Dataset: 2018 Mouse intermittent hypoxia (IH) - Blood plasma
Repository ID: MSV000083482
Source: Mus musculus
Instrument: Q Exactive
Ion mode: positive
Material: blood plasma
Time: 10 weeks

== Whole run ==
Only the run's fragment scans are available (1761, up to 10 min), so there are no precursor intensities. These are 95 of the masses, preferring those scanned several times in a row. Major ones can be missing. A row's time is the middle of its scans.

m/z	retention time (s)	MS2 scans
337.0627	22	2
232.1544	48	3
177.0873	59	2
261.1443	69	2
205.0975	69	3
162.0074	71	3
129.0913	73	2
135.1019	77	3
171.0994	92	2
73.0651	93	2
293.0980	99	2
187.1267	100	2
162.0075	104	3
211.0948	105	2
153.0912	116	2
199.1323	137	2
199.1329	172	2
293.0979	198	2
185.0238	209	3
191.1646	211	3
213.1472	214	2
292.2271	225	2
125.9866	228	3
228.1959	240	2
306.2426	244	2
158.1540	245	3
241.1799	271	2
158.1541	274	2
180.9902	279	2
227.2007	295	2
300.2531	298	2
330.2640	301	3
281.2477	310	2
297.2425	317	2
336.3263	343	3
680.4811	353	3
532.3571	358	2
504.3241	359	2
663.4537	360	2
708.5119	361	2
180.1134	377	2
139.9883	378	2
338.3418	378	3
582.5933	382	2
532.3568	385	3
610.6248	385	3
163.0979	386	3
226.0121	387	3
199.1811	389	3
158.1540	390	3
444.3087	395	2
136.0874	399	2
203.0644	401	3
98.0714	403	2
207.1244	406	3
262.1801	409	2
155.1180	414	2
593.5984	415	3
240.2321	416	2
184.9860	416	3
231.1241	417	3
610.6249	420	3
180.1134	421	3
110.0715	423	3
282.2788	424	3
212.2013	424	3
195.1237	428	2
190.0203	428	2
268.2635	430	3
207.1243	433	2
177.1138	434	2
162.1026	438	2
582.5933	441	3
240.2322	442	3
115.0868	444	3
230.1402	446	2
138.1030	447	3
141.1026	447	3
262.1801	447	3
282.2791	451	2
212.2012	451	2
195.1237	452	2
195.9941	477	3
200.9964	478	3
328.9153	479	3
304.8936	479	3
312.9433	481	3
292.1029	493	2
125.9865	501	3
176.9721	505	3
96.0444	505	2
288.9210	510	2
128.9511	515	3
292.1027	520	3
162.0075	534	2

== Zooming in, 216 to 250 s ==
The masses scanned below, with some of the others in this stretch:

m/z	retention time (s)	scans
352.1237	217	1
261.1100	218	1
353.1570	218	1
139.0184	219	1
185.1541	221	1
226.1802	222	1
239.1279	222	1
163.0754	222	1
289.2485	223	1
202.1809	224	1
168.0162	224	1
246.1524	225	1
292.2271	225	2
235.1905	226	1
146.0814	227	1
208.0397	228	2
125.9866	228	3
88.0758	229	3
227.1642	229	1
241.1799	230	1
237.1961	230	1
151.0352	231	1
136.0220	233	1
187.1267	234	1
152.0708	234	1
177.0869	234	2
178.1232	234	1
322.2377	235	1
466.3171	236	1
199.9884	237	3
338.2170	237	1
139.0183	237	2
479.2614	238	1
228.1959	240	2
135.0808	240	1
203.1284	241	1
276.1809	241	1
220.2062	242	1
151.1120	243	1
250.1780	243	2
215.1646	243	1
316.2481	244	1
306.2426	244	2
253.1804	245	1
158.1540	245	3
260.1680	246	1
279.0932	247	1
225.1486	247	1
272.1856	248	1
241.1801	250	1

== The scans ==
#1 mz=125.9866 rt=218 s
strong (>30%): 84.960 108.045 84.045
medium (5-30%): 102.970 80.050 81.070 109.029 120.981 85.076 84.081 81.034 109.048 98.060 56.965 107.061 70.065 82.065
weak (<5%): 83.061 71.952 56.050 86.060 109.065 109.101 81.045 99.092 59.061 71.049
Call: Formula: undetermined. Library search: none.

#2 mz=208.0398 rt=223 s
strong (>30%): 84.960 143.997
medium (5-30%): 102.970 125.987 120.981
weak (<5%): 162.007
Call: Probably not a sample metabolite as such: calcium adduct ion, CaC7H10N3O2+.

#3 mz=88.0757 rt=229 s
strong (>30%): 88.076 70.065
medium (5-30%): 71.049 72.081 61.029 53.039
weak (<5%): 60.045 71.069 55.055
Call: Ion formula C4H10NO+; adduct and structure open.
Annotated peaks: 53.039: C4H5+ loss of H2O + NH3; 60.045: C2H6NO+ loss of C2H4; 70.065: C4H8N+ loss of H2O; 71.049: C4H7O+ loss of NH3; 88.076: C4H10NO+ precursor

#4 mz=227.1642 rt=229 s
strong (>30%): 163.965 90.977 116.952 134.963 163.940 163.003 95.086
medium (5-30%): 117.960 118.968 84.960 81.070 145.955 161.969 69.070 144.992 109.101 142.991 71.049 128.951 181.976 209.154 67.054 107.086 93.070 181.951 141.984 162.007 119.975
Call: Ion formula C13H23O3+; adduct and structure open. This scan alone may not settle the call. Some main peaks are unassigned, so the spectrum may be mixed.

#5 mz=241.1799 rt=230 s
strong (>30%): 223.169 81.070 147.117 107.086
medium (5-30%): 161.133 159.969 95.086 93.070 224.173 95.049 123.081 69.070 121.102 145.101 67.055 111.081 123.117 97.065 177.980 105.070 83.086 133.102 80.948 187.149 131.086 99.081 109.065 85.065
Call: C14H25O3+; most likely C14H24O3 as [M+H]+. No structure assigned.
Annotated peaks: 67.055: C5H7+; 69.070: C5H9+; 81.070: C6H9+; 83.086: C6H11+; 85.065: C5H9O+; 93.070: C7H9+; 95.049: C6H7O+; 95.086: C7H11+; 97.065: C6H9O+; 99.081: C6H11O+; 105.070: C8H9+; 107.086: C8H11+; 109.065: C7H9O+; 111.081: C7H11O+; 121.102: C9H13+; 123.081: C8H11O+; 123.117: C9H15+; 131.086: C10H11+; 145.101: C11H13+; 147.117: C11H15+; 161.133: C12H17+; 187.149: C14H19+ loss of 3 H2O; 223.169: C14H23O2+ loss of H2O

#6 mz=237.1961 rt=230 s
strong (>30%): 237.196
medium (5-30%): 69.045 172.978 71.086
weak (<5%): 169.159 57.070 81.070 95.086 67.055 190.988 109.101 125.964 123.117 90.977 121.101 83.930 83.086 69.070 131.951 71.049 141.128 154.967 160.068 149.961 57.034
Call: C14H25N2O+; most likely C14H24N2O as [M+H]+. No structure assigned. Class: Azoles.
Annotated peaks: 57.034: C3H5O+; 57.070: C4H9+; 67.055: C5H7+; 69.045: C3H5N2+; 69.070: C5H9+; 71.086: C5H11+; 81.070: C6H9+; 83.086: C6H11+; 95.086: C7H11+; 109.101: C8H13+; 121.101: C9H13+; 123.117: C9H15+; 141.128: C9H17O+ loss of C5H8N2; 169.159: C11H21O+ loss of C3H4N2; 237.196: C14H25N2O+ precursor
Candidates for C14H24N2O [M+H]+, with the chance of each: CCCCCCCCC(=O)CCn1ccnc1 (in silico), p=0.22; not listed, p=0.78

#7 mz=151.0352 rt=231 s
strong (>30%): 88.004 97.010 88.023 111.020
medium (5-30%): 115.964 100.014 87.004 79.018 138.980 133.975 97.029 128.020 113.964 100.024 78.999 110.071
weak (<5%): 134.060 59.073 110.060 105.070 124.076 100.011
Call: By mass alone: 97.029 C5H5O2+. Formula: undetermined. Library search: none.

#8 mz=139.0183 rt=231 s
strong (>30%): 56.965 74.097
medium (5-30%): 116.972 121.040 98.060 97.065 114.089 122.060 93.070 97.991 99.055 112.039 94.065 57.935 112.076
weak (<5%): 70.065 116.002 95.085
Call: Formula: undetermined. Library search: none.

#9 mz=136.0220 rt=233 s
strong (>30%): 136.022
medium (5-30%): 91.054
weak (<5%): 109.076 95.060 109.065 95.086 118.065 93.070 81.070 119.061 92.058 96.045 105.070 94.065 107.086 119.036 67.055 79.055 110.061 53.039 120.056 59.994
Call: Ion formula probably C7H6NS+. The call may need more than this one scan.

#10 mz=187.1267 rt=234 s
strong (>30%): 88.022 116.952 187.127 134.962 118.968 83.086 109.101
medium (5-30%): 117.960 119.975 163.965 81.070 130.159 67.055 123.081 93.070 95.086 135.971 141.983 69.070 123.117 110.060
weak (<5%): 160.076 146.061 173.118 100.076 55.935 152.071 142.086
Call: Ion formula probably C9H19N2S+. The call may need more than this one scan.

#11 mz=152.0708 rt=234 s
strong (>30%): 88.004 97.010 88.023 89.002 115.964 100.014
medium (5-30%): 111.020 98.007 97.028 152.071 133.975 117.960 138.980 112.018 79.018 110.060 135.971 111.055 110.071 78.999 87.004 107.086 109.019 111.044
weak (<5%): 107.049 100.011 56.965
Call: Ion formula probably C8H10NO2+. This ion alone may not settle the call. Some main peaks are unassigned, so the spectrum may be mixed.

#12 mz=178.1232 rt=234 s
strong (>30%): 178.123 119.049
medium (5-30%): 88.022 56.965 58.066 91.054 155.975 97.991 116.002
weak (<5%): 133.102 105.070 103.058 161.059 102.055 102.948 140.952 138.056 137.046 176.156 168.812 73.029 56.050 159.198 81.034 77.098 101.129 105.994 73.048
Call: Ion formula probably C11H16NO+.
Annotated peaks: 56.050: C3H6N+; 58.066: C3H8N+; 81.034: C5H5O+ loss of C6H11N; 91.054: C7H7+ loss of C4H9NO; 105.070: C8H9+ loss of C3H7NO; 119.049: C8H7O+ loss of C3H9N; 133.102: C10H13+ loss of CH3NO; 178.123: C11H16NO+ precursor
Candidates for C11H16NO [M]+, with the chance of each: trimethyl(phenacyl)azanium, C[N+](C)(C)CC(=O)c1ccccc1, p=0.10; (2-formylphenyl)methyl-trimethylazanium, C[N+](C)(C)Cc1ccccc1C=O, p=0.07; (3-formylphenyl)methyl-trimethylazanium, C[N+](C)(C)Cc1cccc(C=O)c1, p=0.06; (4-formylphenyl)methyl-trimethylazanium, C[N+](C)(C)Cc1ccc(C=O)cc1, p=0.05; not listed, p=0.72

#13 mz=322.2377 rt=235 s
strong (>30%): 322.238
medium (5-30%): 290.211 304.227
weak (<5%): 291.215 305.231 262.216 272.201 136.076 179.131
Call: C19H32NO3+; most likely C19H31NO3 as [M+H]+. No structure assigned.
Annotated peaks: 136.076: C8H10NO+; 262.216: C17H28NO+ loss of C2H4O2; 272.201: C18H26NO+; 290.211: C18H28NO2+ loss of CH4O; 304.227: C19H30NO2+ loss of H2O; 322.238: C19H32NO3+ precursor

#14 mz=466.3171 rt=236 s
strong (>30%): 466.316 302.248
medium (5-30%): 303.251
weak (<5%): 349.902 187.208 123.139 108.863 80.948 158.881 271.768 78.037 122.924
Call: Ion formula probably C26H44NO6+. This scan alone may not settle the call.
Annotated peaks: 302.248: C20H32NO+; 466.316: C26H44NO6+ precursor

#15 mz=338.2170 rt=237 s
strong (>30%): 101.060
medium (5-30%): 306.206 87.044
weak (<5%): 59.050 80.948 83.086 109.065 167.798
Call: By mass alone: 101.060 C5H9O2+, 87.044 C4H7O2+. Formula candidates: C15H32NO7+ 0.31. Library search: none.

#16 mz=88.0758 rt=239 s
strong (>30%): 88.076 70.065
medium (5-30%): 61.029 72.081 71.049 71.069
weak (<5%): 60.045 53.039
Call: C4H10NO+; most likely C4H9NO as [M+H]+. No structure assigned.
Annotated peaks: 53.039: C4H5+ loss of H2O + NH3; 60.045: C2H6NO+ loss of C2H4; 70.065: C4H8N+ loss of H2O; 71.049: C4H7O+ loss of NH3; 88.076: C4H10NO+ precursor
Candidates for C4H9NO [M+H]+, with the chance of each: Isobutyramide, CC(C)C(N)=O, p=0.38; 3-aminobutan-2-one, CC(=O)C(C)N, p=0.05; not listed, p=0.57

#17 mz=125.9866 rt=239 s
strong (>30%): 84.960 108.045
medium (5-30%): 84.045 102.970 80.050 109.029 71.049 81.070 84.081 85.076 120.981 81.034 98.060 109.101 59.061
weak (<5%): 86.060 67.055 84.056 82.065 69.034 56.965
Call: Probably not a sample metabolite as such: calcium adduct ion, CaC3H4NO2+. This scan alone may not settle the call.

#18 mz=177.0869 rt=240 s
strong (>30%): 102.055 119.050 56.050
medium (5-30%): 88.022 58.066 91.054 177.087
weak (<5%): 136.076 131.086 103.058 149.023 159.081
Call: Tentatively Ethylenediaminediacetic acid, O=C(O)CNCCNCC(=O)O (C6H12N2O4, [M+H]+). Class: Carboxylic acids and derivatives. This scan alone may not settle the call.
Annotated peaks: 56.050: C3H6N+; 58.066: C3H8N+; 102.055: C4H8NO2+ loss of C2H5NO2; 177.087: C6H13N2O4+ precursor
Candidates for C6H12N2O4 [M+H]+, with the chance of each: Ethylenediaminediacetic acid, O=C(O)CNCCNCC(=O)O, p=0.55; 2-amino-3-(carboxymethylamino)butanoic acid, CC(NCC(=O)O)C(N)C(=O)O, p=0.09; 2-amino-4-(2-aminoacetyl)oxybutanoic acid, NCC(=O)OCCC(N)C(=O)O, p=0.05; not listed, p=0.31

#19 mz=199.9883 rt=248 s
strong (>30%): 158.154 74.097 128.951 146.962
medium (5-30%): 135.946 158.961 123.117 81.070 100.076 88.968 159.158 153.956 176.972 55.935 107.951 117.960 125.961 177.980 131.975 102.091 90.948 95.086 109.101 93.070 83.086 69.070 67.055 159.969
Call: Reads as inorganic or metal-containing ion.

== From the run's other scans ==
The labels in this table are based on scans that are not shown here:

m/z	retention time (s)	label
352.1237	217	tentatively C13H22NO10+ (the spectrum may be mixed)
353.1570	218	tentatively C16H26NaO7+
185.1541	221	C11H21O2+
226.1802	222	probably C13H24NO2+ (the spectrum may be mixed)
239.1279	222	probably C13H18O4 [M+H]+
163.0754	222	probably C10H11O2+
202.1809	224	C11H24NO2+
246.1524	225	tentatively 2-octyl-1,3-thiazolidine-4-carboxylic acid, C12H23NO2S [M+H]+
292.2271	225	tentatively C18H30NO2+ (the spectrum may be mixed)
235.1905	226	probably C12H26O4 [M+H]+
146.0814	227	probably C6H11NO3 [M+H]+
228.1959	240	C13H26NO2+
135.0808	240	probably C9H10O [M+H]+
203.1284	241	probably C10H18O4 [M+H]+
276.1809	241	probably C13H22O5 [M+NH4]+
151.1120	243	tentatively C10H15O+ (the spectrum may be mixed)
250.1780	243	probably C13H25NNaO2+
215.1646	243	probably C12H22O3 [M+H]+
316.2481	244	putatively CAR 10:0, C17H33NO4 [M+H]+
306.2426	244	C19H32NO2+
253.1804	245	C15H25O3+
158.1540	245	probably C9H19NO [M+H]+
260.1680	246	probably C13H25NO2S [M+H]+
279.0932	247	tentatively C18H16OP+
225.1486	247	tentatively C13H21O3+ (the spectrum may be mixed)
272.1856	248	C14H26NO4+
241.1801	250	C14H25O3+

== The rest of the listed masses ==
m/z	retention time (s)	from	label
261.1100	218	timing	probably [M+Na]+ of the molecule that gives 239.1279 (C13H18O4)
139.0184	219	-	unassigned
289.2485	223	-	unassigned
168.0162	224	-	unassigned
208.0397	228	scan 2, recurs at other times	probably a calcium adduct ion (perhaps background, or a peak's tail)
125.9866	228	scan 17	probably a calcium adduct ion
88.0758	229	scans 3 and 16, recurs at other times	probably C4H9NO [M+H]+ (perhaps background, or a peak's tail)
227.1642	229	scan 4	probably C13H23O3+ (the spectrum may be mixed)
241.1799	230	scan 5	probably C14H24O3 [M+H]+
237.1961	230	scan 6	probably C14H24N2O [M+H]+
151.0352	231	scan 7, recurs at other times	unassigned (perhaps background, or a peak's tail)
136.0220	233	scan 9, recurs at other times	tentatively C7H6NS+ (perhaps background, or a peak's tail)
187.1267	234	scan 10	tentatively C9H19N2S+
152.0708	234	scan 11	tentatively C8H10NO2+ (the spectrum may be mixed)
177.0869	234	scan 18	tentatively Ethylenediaminediacetic acid, C6H12N2O4 [M+H]+
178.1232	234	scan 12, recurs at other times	tentatively C11H16NO+ (perhaps background, or a peak's tail)
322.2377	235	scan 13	probably C19H31NO3 [M+H]+
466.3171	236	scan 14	tentatively C26H44NO6+
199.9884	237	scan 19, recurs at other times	probably an inorganic or metal-containing ion (perhaps background, or a peak's tail)
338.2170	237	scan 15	unassigned
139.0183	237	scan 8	unassigned
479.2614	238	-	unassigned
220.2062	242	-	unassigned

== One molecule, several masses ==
- At 222 s, 2 masses probably come from one molecule, C13H18O4: 239.1279 [M+H]+ and 261.1100 [M+Na]+.